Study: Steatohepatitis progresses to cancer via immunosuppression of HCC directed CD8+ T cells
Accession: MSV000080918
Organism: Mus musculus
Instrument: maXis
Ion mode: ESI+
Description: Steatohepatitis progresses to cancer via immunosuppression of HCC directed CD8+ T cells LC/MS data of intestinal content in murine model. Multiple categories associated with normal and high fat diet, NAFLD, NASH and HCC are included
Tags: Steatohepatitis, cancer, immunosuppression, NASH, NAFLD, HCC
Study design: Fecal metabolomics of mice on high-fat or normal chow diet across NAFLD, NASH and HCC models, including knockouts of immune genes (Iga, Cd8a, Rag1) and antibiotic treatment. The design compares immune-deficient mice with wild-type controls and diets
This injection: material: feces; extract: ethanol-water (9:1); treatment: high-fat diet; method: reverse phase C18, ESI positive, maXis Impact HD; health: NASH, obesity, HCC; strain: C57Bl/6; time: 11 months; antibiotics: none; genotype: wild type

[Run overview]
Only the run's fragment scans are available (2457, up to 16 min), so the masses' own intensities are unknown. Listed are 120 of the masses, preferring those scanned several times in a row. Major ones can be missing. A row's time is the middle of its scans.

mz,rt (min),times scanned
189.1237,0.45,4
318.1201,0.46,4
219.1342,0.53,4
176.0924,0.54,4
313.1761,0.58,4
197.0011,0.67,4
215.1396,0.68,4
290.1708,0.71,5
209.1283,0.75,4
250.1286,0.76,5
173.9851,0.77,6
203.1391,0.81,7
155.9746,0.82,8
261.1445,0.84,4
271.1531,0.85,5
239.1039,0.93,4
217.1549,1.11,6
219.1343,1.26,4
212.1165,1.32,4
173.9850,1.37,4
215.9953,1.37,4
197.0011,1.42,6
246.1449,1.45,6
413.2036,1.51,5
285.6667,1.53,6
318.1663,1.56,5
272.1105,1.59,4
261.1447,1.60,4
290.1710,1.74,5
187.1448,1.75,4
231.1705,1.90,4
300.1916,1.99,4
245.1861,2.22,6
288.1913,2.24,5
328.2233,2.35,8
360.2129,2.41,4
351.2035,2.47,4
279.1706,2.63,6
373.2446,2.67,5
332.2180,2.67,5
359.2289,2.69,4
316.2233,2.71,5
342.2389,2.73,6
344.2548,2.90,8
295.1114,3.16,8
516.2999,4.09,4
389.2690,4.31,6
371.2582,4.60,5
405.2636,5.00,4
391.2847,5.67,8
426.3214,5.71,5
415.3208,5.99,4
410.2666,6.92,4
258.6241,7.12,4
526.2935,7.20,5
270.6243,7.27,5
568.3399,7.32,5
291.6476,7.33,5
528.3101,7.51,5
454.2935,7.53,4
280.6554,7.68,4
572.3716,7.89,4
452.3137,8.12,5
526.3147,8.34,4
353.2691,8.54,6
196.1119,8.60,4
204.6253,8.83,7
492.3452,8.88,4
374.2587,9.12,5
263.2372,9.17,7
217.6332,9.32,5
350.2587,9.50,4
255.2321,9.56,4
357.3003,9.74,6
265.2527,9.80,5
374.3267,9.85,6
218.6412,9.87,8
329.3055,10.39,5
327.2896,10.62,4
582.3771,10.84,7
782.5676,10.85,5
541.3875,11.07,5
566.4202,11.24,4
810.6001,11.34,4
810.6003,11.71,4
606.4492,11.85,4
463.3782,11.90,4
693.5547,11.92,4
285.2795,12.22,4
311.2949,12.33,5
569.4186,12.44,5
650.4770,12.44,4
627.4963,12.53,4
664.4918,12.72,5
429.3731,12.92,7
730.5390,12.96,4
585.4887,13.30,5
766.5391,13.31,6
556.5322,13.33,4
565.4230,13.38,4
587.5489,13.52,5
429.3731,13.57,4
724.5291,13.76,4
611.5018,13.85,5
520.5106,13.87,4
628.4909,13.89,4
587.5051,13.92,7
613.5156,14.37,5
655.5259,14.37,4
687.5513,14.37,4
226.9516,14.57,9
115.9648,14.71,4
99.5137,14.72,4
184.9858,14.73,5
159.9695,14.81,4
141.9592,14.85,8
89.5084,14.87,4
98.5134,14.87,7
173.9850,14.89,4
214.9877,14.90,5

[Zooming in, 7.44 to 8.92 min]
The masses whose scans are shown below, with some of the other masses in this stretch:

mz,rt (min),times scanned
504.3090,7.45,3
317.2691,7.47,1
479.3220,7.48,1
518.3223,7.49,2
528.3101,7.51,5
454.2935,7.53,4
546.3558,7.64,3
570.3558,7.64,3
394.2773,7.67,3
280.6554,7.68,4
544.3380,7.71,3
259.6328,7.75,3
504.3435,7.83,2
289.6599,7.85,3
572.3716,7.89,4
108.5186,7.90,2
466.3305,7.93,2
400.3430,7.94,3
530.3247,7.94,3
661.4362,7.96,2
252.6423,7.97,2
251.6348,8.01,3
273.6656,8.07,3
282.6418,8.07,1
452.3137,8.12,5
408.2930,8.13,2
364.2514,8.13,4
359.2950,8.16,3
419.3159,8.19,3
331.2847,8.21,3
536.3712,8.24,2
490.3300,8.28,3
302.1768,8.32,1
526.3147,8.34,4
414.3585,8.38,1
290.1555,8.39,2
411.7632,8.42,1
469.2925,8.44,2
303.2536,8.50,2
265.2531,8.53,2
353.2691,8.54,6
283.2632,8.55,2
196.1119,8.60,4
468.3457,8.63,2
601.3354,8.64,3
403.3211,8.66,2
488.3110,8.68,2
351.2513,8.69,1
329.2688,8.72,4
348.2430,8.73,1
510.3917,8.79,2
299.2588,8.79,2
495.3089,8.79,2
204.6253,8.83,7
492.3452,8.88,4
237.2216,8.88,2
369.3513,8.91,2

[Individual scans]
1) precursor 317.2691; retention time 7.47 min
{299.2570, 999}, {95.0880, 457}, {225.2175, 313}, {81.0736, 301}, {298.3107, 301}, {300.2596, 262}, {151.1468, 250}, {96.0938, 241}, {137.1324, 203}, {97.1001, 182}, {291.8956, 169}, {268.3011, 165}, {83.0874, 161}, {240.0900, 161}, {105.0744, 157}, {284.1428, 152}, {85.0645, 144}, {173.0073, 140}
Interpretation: The ion is C18H37O4+.

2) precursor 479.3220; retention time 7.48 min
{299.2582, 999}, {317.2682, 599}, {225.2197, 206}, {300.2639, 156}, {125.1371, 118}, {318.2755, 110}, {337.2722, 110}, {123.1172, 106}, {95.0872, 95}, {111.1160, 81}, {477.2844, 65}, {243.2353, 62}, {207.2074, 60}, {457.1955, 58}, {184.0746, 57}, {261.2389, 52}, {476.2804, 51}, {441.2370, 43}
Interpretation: Ion C24H47O9+, likely [M+H]+ of C24H46O9; structure open.

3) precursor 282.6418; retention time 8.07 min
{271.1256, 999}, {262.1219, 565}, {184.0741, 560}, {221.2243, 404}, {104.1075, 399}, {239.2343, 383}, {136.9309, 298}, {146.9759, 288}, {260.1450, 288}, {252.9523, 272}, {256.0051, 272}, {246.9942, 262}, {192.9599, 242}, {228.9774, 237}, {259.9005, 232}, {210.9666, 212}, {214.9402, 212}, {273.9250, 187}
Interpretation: No formula scored well. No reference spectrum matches.

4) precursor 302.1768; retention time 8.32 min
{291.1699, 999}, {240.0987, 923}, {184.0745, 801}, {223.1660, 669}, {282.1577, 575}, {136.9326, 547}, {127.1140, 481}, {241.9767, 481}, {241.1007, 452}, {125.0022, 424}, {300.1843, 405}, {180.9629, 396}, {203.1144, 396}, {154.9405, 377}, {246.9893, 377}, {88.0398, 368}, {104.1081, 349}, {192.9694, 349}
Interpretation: By mass alone: 88.0398 C3H6NO2+. No formula scored well. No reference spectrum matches.

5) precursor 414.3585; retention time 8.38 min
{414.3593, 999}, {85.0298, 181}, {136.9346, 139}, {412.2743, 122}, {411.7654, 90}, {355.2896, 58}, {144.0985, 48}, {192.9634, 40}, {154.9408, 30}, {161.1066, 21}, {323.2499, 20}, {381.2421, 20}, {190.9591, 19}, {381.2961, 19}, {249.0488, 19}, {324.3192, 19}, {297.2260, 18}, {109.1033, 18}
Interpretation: Tentative composition C24H48NO4+. This scan alone may not settle the call.

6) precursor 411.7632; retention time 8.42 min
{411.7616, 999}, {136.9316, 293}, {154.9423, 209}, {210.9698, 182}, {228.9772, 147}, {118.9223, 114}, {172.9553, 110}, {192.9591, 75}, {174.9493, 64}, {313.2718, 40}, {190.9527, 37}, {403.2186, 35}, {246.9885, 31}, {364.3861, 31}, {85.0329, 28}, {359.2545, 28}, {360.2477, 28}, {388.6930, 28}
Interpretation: Reads as inorganic or metal-containing ion. Estimated probability 0.65.

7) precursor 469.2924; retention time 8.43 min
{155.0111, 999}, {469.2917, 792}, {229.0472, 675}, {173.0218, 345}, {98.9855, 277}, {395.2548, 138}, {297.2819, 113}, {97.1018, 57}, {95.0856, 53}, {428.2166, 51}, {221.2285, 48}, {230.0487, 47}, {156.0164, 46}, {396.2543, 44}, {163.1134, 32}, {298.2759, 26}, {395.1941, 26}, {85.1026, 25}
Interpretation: A weak lead: LPG O-16:1, C22H45O8P, [M+H]+. This scan alone may not settle the call. Estimated probability 0.54.
Assigned peaks: 95.0856 = C7H11+; 97.1018 = C7H13+; 155.0111 = C3H8O5P+; 173.0218 = C3H10O6P+; 229.0472 = C6H14O7P+; 469.2917 = C22H46O8P+ precursor

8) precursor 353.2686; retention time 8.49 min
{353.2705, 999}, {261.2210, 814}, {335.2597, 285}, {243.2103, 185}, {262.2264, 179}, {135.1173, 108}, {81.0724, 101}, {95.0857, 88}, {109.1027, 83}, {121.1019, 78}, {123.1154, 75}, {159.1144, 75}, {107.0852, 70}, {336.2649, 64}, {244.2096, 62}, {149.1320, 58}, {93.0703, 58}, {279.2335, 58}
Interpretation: The ion is C21H37O4+.

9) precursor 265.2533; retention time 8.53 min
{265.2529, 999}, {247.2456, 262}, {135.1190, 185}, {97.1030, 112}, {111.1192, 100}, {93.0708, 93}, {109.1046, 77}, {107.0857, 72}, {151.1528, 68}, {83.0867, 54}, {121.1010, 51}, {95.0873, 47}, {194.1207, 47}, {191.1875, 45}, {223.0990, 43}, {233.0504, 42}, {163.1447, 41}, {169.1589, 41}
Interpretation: By mass alone: 169.1589 C11H21O+, 121.1010 C9H13+, 107.0857 C8H11+, 93.0708 C7H9+. No formula scored well. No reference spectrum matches.

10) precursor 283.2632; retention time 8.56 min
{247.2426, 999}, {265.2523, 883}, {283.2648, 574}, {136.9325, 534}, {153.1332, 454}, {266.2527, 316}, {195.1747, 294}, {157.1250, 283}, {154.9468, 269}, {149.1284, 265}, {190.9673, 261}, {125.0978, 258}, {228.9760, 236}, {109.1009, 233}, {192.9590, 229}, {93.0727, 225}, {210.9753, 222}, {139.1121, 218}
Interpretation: The ion is C18H35O2+. Much of the strong signal is not assigned to this ion.

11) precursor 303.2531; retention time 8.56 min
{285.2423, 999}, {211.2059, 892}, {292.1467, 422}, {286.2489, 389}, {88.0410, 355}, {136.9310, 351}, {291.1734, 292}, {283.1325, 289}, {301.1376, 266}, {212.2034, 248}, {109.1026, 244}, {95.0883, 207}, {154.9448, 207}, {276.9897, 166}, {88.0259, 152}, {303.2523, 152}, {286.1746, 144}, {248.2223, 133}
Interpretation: A weak lead: MG 14:0, C17H34O4, [M+H]+. Much of the strong signal is not assigned to this ion.

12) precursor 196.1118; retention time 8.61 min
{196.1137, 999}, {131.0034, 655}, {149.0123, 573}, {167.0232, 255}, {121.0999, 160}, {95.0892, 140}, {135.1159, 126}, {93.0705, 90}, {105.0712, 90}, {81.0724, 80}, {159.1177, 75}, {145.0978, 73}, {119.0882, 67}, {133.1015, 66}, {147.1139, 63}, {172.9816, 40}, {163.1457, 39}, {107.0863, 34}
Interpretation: By mass alone: 159.1177 C12H15+, 147.1139 C6H15N2O2+, 133.1015 C10H13+, 107.0863 C8H11+, 93.0705 C7H9+. No formula scored well. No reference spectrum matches.

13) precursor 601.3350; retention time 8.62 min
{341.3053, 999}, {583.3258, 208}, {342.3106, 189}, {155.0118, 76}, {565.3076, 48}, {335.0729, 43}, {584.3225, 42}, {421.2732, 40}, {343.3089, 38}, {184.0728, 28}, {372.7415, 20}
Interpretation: A weak lead: LPI 18:0, C27H53O12P, [M+H]+. This scan alone may not settle the call. Estimated probability 0.69.
Assigned peaks: 155.0118 = C3H8O5P+; 341.3053 = C21H41O3+; 421.2732 = C21H42O6P+; 583.3258 = C27H52O11P+ (loss of H2O)

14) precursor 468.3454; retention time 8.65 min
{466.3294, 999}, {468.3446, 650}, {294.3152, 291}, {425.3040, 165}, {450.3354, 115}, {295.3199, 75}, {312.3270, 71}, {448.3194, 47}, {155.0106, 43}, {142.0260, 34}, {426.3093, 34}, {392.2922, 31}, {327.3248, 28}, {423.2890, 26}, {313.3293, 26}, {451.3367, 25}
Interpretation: The ion is C23H51NO6P+.

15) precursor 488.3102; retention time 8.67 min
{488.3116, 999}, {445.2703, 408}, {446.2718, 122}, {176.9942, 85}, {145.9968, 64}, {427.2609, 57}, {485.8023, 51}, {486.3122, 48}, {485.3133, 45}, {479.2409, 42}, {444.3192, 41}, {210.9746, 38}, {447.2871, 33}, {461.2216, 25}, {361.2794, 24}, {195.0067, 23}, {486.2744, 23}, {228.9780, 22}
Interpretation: Tentative composition C23H48NNaO6P+.

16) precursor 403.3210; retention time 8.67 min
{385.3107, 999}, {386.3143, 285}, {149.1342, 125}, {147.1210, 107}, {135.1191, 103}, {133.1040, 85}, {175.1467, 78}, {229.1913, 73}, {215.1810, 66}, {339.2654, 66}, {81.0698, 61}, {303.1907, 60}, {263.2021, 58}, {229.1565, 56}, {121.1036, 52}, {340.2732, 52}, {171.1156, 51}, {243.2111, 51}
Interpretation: The ion is C26H43O3+. This scan alone may not settle the call. Estimated probability 0.96.
Assigned peaks: 81.0698 = C6H9+; 215.1810 = C16H23+; 243.2111 = C18H27+; 263.2021 = C17H27O2+; 385.3107 = C26H41O2+ (loss of H2O)

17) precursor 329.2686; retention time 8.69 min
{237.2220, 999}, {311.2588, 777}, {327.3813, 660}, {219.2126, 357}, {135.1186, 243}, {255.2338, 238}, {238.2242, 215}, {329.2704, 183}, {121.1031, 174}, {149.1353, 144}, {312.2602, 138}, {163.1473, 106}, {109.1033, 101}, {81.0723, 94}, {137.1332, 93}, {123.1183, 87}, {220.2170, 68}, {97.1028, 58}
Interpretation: The ion is C19H37O4+. This scan alone may not settle the call.

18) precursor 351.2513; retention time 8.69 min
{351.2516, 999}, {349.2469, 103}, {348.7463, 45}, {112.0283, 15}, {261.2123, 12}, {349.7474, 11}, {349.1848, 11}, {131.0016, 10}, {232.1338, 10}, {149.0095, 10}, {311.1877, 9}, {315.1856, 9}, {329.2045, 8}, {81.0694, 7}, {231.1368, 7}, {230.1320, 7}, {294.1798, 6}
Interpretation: Tentative composition C19H36NaO4+. This ion alone may not settle the call.

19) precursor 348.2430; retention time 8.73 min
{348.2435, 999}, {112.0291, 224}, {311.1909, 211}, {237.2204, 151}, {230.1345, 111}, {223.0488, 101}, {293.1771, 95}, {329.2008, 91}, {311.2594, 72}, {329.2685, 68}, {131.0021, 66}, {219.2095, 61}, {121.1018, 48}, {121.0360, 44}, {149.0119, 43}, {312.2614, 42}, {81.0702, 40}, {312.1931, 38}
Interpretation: By mass alone: 121.1018 C9H13+, 81.0702 C6H9+. No formula scored well. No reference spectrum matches.

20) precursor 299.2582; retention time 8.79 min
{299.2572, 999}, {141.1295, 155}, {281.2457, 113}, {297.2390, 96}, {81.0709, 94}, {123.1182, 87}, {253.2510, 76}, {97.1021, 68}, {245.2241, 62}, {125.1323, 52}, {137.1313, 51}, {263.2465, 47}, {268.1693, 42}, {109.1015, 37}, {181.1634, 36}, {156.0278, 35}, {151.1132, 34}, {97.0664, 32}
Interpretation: By mass alone: 125.1323 C9H17+, 109.1015 C8H13+, 97.1021 C7H13+. No formula scored well. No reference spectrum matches.

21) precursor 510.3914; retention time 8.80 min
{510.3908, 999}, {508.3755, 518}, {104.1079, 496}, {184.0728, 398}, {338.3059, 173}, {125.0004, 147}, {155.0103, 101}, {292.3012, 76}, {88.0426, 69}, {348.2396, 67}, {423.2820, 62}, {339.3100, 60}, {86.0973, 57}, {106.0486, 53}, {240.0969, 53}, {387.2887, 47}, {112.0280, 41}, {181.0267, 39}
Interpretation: The ion is C26H57NO6P+.

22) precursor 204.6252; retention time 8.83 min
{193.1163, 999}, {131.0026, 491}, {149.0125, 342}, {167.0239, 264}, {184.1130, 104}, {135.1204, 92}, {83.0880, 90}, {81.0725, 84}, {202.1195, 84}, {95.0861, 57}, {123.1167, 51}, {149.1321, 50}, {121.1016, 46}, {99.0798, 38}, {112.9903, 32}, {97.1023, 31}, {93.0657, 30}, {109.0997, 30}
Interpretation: No formula scored well. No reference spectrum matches.

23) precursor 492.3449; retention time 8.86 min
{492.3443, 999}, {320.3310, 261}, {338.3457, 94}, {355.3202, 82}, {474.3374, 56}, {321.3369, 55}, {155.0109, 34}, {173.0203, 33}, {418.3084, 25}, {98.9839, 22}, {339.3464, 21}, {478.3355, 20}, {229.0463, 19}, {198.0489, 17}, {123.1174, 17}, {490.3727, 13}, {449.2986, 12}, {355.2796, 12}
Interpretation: Probably LPE O-20:2, C25H50NO6P, as [M+H]+. Estimated probability 0.83.
Assigned peaks: 98.9839 = H4O4P+; 123.1174 = C9H15+; 155.0109 = C3H8O5P+; 320.3310 = C22H42N+; 418.3084 = C22H45NO4P+ (loss of C3H6O2); 474.3374 = C25H49NO5P+ (loss of H2O); 492.3443 = C25H51NO6P+ precursor

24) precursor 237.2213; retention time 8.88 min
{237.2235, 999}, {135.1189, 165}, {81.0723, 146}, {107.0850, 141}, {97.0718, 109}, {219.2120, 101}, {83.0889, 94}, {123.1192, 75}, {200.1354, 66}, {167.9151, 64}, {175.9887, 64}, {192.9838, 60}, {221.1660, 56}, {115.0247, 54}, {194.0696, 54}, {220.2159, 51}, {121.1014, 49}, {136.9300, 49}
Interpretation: The ion is C16H29O+.

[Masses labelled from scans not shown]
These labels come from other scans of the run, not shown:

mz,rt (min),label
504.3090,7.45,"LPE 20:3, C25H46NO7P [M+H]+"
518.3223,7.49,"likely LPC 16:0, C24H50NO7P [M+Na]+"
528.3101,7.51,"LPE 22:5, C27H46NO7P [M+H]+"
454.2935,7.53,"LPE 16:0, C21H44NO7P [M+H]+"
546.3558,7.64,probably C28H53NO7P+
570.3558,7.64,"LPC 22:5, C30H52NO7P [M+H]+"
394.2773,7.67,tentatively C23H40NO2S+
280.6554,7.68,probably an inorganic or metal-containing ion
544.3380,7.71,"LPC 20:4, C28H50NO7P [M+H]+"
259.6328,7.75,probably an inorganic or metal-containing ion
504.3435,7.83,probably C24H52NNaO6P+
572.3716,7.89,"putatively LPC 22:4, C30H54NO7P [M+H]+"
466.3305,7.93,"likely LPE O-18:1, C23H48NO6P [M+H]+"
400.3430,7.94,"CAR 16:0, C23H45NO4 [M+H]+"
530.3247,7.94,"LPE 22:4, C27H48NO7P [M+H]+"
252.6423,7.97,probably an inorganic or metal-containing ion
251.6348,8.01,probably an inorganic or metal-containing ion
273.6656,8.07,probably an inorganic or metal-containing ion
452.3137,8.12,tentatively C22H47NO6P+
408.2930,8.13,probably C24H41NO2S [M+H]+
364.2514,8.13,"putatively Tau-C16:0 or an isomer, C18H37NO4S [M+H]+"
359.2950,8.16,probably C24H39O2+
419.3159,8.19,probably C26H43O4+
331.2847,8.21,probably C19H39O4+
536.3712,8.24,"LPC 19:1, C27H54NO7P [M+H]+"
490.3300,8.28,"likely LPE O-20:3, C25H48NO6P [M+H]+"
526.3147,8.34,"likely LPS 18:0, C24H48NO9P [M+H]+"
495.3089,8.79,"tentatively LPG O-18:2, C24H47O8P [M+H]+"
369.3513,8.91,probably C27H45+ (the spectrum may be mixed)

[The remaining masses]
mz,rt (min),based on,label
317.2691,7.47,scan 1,probably C18H37O4+
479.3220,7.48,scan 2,probably C24H46O9 [M+H]+
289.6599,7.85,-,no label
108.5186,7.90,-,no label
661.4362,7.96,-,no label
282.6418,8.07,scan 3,no label
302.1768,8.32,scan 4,no label
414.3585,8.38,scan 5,tentatively C24H48NO4+
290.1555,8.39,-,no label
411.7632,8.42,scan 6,probably an inorganic or metal-containing ion
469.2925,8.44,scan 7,"tentatively LPG O-16:1, C22H45O8P [M+H]+"
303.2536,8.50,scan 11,"tentatively MG 14:0, C17H34O4 [M+H]+ (the spectrum may be mixed)"
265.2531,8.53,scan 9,no label
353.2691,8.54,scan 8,probably C21H37O4+
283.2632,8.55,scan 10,probably C18H35O2+ (the spectrum may be mixed)
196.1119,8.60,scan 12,no label
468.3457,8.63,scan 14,probably C23H51NO6P+
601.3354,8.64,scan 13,"tentatively LPI 18:0, C27H53O12P [M+H]+"
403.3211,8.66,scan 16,probably C26H43O3+
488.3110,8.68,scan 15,tentatively C23H48NNaO6P+
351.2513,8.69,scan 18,tentatively C19H36NaO4+
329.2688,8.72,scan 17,probably C19H37O4+
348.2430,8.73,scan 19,no label
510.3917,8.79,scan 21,probably C26H57NO6P+
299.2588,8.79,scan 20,no label
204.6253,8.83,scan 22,no label
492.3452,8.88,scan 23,"likely LPE O-20:2, C25H50NO6P [M+H]+"
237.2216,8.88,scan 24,probably C16H29O+